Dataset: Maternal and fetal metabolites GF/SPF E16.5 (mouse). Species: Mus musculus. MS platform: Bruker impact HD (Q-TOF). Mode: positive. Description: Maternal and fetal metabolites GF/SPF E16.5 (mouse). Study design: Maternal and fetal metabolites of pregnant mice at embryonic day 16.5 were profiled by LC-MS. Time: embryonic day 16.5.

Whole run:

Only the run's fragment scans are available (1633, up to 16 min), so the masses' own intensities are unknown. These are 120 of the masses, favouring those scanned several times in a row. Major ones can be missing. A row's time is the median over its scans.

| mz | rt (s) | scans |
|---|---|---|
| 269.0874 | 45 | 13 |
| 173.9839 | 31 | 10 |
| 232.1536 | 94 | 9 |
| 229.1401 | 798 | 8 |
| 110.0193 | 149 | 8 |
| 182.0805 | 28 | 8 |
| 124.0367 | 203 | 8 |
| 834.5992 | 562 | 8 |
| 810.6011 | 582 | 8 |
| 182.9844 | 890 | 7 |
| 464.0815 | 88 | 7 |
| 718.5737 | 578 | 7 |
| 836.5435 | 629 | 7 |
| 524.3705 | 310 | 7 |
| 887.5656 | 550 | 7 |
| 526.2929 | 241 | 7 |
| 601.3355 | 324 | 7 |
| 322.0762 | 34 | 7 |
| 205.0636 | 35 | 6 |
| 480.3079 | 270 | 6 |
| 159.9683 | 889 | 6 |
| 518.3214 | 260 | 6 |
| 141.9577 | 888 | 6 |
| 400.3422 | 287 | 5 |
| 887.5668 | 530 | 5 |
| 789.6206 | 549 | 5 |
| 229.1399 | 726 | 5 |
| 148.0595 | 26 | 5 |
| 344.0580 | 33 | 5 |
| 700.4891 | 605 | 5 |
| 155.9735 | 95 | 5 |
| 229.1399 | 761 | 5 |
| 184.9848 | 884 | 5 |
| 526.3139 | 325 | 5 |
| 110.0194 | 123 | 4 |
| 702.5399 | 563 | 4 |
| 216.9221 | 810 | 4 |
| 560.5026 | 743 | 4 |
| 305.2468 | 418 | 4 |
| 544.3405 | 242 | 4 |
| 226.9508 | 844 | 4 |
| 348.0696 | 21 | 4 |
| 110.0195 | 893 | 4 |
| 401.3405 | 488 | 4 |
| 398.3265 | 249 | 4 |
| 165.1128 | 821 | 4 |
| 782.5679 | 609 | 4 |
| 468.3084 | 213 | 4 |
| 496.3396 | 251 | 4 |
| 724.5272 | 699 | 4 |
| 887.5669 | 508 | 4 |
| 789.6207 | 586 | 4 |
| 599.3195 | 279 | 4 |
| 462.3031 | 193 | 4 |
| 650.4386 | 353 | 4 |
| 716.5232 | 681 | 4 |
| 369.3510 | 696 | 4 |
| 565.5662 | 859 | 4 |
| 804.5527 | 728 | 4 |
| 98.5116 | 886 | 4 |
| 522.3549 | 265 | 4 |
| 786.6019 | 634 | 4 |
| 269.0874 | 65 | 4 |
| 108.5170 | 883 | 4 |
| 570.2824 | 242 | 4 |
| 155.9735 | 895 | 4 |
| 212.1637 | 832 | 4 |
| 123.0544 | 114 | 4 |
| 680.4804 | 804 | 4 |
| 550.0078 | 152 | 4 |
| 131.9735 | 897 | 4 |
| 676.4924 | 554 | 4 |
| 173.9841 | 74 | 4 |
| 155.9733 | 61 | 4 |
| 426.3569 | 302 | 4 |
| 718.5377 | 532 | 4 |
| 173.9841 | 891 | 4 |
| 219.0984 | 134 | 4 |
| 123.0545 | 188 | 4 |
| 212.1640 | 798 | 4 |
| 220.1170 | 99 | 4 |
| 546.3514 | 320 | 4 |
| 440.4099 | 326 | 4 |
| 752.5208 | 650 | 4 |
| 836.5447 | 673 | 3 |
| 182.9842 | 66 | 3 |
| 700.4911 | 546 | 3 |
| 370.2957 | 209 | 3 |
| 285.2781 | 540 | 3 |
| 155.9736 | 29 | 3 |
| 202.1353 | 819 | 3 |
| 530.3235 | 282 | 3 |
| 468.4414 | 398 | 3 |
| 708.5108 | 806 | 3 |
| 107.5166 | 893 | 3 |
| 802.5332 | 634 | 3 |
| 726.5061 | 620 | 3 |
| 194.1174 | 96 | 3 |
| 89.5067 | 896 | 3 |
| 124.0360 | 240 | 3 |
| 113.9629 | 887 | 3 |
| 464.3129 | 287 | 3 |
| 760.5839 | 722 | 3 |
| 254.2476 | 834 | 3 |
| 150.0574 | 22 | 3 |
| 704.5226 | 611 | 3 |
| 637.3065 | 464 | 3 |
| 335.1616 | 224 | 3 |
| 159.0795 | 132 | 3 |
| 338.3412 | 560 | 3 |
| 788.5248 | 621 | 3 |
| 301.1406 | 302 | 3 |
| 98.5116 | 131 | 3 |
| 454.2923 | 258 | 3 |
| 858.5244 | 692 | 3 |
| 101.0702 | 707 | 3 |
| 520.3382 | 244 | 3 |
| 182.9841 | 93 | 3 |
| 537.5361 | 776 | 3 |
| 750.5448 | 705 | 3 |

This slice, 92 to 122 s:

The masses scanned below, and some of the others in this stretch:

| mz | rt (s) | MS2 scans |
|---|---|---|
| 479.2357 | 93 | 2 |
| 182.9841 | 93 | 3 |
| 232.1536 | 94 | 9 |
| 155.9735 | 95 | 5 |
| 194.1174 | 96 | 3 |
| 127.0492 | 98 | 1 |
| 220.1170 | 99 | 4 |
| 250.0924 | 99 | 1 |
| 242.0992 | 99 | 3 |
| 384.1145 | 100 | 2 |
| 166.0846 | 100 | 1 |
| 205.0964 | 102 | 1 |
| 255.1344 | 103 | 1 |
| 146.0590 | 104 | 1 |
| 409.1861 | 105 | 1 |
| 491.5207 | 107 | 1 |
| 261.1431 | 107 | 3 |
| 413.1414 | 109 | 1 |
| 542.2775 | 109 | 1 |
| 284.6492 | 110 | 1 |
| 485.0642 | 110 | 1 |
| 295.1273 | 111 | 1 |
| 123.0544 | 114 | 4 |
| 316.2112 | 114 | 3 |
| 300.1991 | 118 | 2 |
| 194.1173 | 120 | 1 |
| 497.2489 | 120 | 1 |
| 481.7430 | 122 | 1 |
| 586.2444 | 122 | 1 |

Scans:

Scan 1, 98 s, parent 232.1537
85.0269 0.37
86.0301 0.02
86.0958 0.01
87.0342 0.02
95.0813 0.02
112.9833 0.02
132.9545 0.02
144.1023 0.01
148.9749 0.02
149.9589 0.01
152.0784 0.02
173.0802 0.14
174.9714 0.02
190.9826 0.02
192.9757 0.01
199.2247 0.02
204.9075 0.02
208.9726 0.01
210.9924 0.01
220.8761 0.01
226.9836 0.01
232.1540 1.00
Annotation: Level 3: CAR 4:0 | C11H21NO4 | [M+H]+.
Assigned peaks:
173.0802 = C8H13O4+ (C3H9N lost)
232.1540 = C11H22NO4+ (precursor)

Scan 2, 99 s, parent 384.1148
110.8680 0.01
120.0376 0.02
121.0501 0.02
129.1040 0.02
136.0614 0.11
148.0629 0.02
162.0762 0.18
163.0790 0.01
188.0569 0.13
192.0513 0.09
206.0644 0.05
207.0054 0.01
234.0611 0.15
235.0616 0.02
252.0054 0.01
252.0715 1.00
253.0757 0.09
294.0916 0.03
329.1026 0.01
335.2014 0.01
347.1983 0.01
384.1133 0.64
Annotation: [M+H]+, C14H17N5O8, O=C(O)CC(Nc1ncnc2c1ncn2C1OC(CO)C(O)C1O)C(=O)O, S-N6-succinyladenosine [level 2].
Assigned peaks:
136.0614 = C5H6N5+ protonated adenine
192.0513 = C7H6N5O2+
206.0644 = C7H12NO6+
234.0611 = C9H8N5O3+
252.0715 = C9H10N5O4+
384.1133 = C14H18N5O8+ (precursor)

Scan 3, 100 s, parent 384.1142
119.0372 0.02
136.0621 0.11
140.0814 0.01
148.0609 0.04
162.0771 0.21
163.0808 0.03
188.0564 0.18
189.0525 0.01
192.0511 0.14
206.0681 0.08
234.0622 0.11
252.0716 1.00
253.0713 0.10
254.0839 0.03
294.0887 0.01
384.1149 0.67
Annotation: Level 2: S-N6-succinyladenosine | C14H17N5O8 | [M+H]+ | O=C(O)CC(Nc1ncnc2c1ncn2C1OC(CO)C(O)C1O)C(=O)O No standard was run, so an isomer is possible.
Assigned peaks:
148.0609 = C6H6N5+
162.0771 = C7H8N5+
188.0564 = C8H6N5O+
192.0511 = C7H6N5O2+
252.0716 = C9H10N5O4+
253.0713 = C13H9N4O2+
384.1149 = C14H18N5O8+ (precursor)

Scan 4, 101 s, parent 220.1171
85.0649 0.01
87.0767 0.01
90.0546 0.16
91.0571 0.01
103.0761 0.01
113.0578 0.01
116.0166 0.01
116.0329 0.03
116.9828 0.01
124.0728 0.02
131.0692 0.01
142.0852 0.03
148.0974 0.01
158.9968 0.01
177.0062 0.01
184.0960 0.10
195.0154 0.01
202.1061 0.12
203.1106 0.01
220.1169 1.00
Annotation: pantothenic acid, C9H17NO5, [M+H]+, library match (level 2). SMILES CC(C)(CO)C(O)C(=O)NCCC(=O)O.
Assigned peaks:
85.0649 = C5H9O+
90.0546 = C3H8NO2+
116.0329 = C4H6NO3+
142.0852 = C7H12NO2+ (C2H6O3 lost)
184.0960 = C9H14NO3+ (2 H2O lost)
202.1061 = C9H16NO4+ (H2O lost)
220.1169 = C9H18NO5+ (precursor)

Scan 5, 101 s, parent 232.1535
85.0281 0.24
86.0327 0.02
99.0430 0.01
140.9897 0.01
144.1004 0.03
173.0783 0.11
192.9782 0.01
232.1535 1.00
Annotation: Composition C11H22NO4+; not identified further. Confidence 1.00. Class: Fatty Acyls.
Assigned peaks:
85.0281 = C4H5O2+
144.1004 = C7H14NO2+ (C4H8O2 lost)
232.1535 = C11H22NO4+ (precursor)

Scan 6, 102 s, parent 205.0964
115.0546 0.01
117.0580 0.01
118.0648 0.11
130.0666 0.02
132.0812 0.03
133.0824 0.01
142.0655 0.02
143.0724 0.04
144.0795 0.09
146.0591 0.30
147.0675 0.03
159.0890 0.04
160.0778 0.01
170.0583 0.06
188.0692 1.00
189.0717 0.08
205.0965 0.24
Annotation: [M+H]+, C11H12N2O2, NC(Cc1c[nH]c2ccccc12)C(=O)O, Tryptophan [level 2] Alternative with the same formula: O=C(O)CNCc1c[nH]c2ccccc12.
Assigned peaks:
115.0546 = C9H7+ (C2H6N2O2 lost)
118.0648 = C8H8N+ (C3H5NO2 lost)
132.0812 = C9H10N+ (C2H3NO2 lost)
144.0795 = C10H10N+ (CH3NO2 lost)
146.0591 = C9H8NO+ (C2H5NO lost)
188.0692 = C11H10NO2+ (NH3 lost)
205.0965 = C11H13N2O2+ (precursor)

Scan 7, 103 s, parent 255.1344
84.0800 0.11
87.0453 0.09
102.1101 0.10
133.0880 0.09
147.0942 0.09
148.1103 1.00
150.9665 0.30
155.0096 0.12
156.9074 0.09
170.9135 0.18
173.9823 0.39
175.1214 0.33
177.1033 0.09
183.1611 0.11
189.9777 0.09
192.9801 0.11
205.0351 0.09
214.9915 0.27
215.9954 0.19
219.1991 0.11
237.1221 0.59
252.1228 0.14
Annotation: Tentative composition C12H19N2O4+.

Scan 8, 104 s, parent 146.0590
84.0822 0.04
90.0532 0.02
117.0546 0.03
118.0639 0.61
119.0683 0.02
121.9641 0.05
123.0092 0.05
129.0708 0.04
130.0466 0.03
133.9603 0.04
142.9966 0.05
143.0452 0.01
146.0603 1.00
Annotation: Tentative composition C9H8NO+. A better scan would help confirm this. Confidence 0.58.
Assigned peaks:
118.0639 = C8H8N+ (CO lost)
146.0603 = C9H8NO+ (precursor)

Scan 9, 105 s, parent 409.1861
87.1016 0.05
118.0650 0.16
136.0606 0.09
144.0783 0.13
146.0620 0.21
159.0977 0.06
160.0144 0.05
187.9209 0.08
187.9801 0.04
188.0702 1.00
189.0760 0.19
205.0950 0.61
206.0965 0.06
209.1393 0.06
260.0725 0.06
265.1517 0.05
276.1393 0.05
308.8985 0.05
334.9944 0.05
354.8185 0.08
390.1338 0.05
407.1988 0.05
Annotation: Elutes with scan 6, and together they fit one molecule, C11H12N2O2, as [M+H]+ there and [2M+H]+ here. Likely Tryptophan, NC(Cc1c[nH]c2ccccc12)C(=O)O (C11H12N2O2, [2M+H]+). Another ion of the same compound would help confirm this. Confidence 0.76.
Assigned peaks:
118.0650 = C8H8N+
136.0606 = C4H10NO4+
188.0702 = C11H10NO2+
209.1393 = C10H17N4O+

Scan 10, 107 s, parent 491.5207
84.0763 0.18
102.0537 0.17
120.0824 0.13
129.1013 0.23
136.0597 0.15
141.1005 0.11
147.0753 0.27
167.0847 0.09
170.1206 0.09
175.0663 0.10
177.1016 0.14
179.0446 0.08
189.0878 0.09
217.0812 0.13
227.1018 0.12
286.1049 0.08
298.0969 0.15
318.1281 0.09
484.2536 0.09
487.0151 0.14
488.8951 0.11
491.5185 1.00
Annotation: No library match. No confident formula. Low-mass fragments fit 147.0753 C5H11N2O3+, 102.0537 C4H8NO2+.

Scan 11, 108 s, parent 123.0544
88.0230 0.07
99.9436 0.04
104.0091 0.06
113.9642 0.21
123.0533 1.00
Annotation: Likely inorganic or metal-containing ion. Confidence 0.80.

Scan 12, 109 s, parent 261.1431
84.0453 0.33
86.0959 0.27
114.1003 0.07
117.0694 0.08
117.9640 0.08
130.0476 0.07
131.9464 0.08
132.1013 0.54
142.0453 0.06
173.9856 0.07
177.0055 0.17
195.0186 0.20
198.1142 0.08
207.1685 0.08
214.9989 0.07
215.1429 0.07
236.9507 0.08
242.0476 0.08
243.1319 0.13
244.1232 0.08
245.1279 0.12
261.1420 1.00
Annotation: [M+H]+ of C11H20N2O5; a weak lead is gamma-Glutamylleucine, CC(C)CC(NC(=O)CCC(N)C(=O)O)C(=O)O or something close to it.

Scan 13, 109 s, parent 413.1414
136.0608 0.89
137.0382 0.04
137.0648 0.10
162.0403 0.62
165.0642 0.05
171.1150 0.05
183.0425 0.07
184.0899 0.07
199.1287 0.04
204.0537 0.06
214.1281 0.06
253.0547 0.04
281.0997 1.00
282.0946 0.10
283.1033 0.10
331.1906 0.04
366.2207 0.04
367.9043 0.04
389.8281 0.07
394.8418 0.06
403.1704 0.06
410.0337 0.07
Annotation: [M+H]+ of C15H20N6O8; probably N6-Threonylcarbamoyladenosine, CC(O)C(NC(=O)Nc1ncnc2c1ncn2C1OC(CO)C(O)C1O)C(=O)O or a near isomer. Confidence 0.87.
Ranked candidates for C15H20N6O8 [M+H]+:
N6-Threonylcarbamoyladenosine, CC(O)C(NC(=O)Nc1ncnc2c1ncn2C1OC(CO)C(O)C1O)C(=O)O: 35%
other: 65%
Assigned peaks:
162.0403 = C6H4N5O+
165.0642 = C8H9N2O2+
199.1287 = C7H15N6O+
214.1281 = C8H16N5O2+
253.0547 = C9H9N4O5+

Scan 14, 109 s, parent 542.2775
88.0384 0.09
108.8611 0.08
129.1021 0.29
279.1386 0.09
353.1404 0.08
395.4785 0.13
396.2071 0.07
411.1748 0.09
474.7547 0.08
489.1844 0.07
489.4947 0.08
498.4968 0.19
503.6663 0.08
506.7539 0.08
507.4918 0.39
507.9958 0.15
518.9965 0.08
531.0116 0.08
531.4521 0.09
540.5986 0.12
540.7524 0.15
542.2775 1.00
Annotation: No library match. No confident formula. Low-mass fragments fit 129.1021 C6H13N2O+, 88.0384 C3H6NO2+.

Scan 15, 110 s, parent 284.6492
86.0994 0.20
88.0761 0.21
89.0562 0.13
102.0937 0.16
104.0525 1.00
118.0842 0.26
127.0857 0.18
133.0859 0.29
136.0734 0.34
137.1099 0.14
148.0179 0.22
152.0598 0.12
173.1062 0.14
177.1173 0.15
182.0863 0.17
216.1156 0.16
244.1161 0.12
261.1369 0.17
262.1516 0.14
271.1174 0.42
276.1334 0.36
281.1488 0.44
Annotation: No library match. No confident formula.

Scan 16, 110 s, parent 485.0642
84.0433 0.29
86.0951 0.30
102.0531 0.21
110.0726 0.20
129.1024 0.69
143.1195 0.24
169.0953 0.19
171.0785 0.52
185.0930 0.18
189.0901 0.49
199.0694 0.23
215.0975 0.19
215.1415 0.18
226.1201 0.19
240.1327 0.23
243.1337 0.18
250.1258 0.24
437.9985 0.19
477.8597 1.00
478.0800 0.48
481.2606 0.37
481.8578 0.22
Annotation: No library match. No confident formula. Low-mass fragments fit 129.1024 C6H13N2O+, 84.0433 C4H6NO+. Commonly read as 84.0433 (glutamate or glutamine fragment), though other structures fit.

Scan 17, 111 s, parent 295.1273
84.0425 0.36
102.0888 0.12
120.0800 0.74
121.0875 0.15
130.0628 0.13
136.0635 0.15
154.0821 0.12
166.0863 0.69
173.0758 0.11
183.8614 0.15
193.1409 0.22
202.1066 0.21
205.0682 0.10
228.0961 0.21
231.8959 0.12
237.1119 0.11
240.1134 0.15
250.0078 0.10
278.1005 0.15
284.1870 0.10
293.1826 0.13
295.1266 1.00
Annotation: [M+H]+ of C14H18N2O5; best candidate, uncertain: Glutamylphenylalanine, NC(CCC(=O)NC(Cc1ccccc1)C(=O)O)C(=O)O.

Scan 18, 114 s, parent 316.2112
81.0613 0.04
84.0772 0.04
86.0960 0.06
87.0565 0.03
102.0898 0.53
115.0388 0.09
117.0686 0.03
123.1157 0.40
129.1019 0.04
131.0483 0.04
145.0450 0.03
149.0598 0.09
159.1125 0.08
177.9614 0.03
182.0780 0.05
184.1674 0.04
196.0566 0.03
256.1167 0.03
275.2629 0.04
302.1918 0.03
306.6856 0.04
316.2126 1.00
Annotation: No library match. No confident formula. Low-mass fragments fit 129.1019 C6H13N2O+, 123.1157 C9H15+, 115.0388 C5H7O3+, 86.0960 C5H12N+.

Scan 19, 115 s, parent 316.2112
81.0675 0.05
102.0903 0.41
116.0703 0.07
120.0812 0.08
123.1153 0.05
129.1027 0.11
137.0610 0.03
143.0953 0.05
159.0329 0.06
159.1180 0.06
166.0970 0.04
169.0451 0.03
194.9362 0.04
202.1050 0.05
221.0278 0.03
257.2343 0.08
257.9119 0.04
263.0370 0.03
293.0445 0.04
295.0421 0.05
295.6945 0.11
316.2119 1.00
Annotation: Tentative composition C16H30NO5+. A better scan would help confirm this.

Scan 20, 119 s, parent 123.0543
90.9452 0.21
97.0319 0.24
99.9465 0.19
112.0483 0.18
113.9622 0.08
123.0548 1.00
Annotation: Likely inorganic or metal-containing ion. A better scan would help confirm this. Confidence 0.77.

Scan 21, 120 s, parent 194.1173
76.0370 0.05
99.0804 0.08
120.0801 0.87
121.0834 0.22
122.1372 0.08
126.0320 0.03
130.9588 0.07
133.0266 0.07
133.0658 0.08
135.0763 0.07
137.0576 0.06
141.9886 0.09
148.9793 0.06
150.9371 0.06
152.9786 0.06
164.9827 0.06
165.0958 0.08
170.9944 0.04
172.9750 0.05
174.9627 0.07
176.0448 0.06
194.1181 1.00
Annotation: Ion C11H16NO2+, likely [M+H]+ of C11H15NO2; structure open. Confidence 0.90.
Ranked candidates for C11H15NO2 [M+H]+:
Ethyl L-phenylalanate, CCOC(=O)C(N)Cc1ccccc1: 13%
other: 87%
Assigned peaks:
99.0804 = C6H11O+ (C5H5NO lost)
120.0801 = C8H10N+ (C3H6O2 lost)
194.1181 = C11H16NO2+ (precursor)

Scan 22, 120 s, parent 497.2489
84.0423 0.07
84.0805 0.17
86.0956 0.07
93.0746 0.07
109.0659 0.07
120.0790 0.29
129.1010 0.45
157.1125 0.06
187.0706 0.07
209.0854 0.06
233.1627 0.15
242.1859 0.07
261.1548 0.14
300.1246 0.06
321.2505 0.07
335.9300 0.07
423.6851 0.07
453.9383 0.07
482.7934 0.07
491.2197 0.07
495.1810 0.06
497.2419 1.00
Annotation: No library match. No confident formula. Low-mass fragments fit 86.0956 C5H12N+, 84.0805 C5H10N+. Commonly read as 84.0805 (lysine or pipecolate immonium), though other structures fit.

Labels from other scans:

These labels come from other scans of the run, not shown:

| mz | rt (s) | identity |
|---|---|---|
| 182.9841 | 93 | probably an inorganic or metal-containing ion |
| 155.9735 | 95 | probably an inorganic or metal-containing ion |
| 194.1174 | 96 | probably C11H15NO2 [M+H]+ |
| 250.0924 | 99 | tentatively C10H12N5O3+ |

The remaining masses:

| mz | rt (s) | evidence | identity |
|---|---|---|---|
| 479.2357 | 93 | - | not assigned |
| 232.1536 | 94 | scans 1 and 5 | CAR 4:0, C11H21NO4 [M+H]+ |
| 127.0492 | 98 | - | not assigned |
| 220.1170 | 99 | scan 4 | putatively pantothenic acid, C9H17NO5 [M+H]+ |
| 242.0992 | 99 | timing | probably [M+Na]+ of the molecule that gives 220.1170 (putatively pantothenic acid) |
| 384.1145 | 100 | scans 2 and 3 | putatively S-N6-succinyladenosine, C14H17N5O8 [M+H]+ |
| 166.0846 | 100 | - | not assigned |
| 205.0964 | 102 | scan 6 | putatively Tryptophan or an isomer, C11H12N2O2 [M+H]+ |
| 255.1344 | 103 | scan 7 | tentatively C12H19N2O4+ |
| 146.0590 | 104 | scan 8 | tentatively C9H8NO+ |
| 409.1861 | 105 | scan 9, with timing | probably [2M+H]+ of the molecule that gives 205.0964 (putatively Tryptophan or an isomer) |
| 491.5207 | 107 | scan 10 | not assigned |
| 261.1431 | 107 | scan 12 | tentatively gamma-Glutamylleucine or an isomer, C11H20N2O5 [M+H]+ |
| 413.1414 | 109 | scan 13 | likely N6-Threonylcarbamoyladenosine or an isomer, C15H20N6O8 [M+H]+ |
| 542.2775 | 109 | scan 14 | not assigned |
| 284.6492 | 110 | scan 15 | not assigned |
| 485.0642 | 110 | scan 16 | not assigned |
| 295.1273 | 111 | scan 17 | tentatively Glutamylphenylalanine, C14H18N2O5 [M+H]+ |
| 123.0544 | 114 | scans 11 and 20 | probably an inorganic or metal-containing ion |
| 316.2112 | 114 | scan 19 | tentatively C16H30NO5+ |
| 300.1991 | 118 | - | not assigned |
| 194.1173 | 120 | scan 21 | probably C11H15NO2 [M+H]+ |
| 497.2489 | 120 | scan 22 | not assigned |
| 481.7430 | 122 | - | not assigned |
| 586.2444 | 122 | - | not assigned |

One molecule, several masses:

- At 99 s, 2 masses probably come from one molecule, putatively pantothenic acid (C9H17NO5): 220.1170 [M+H]+ and 242.0992 [M+Na]+.
- At 102 s, 2 masses probably come from one molecule, putatively Tryptophan or an isomer (C11H12N2O2): 205.0964 [M+H]+ and 409.1861 [2M+H]+.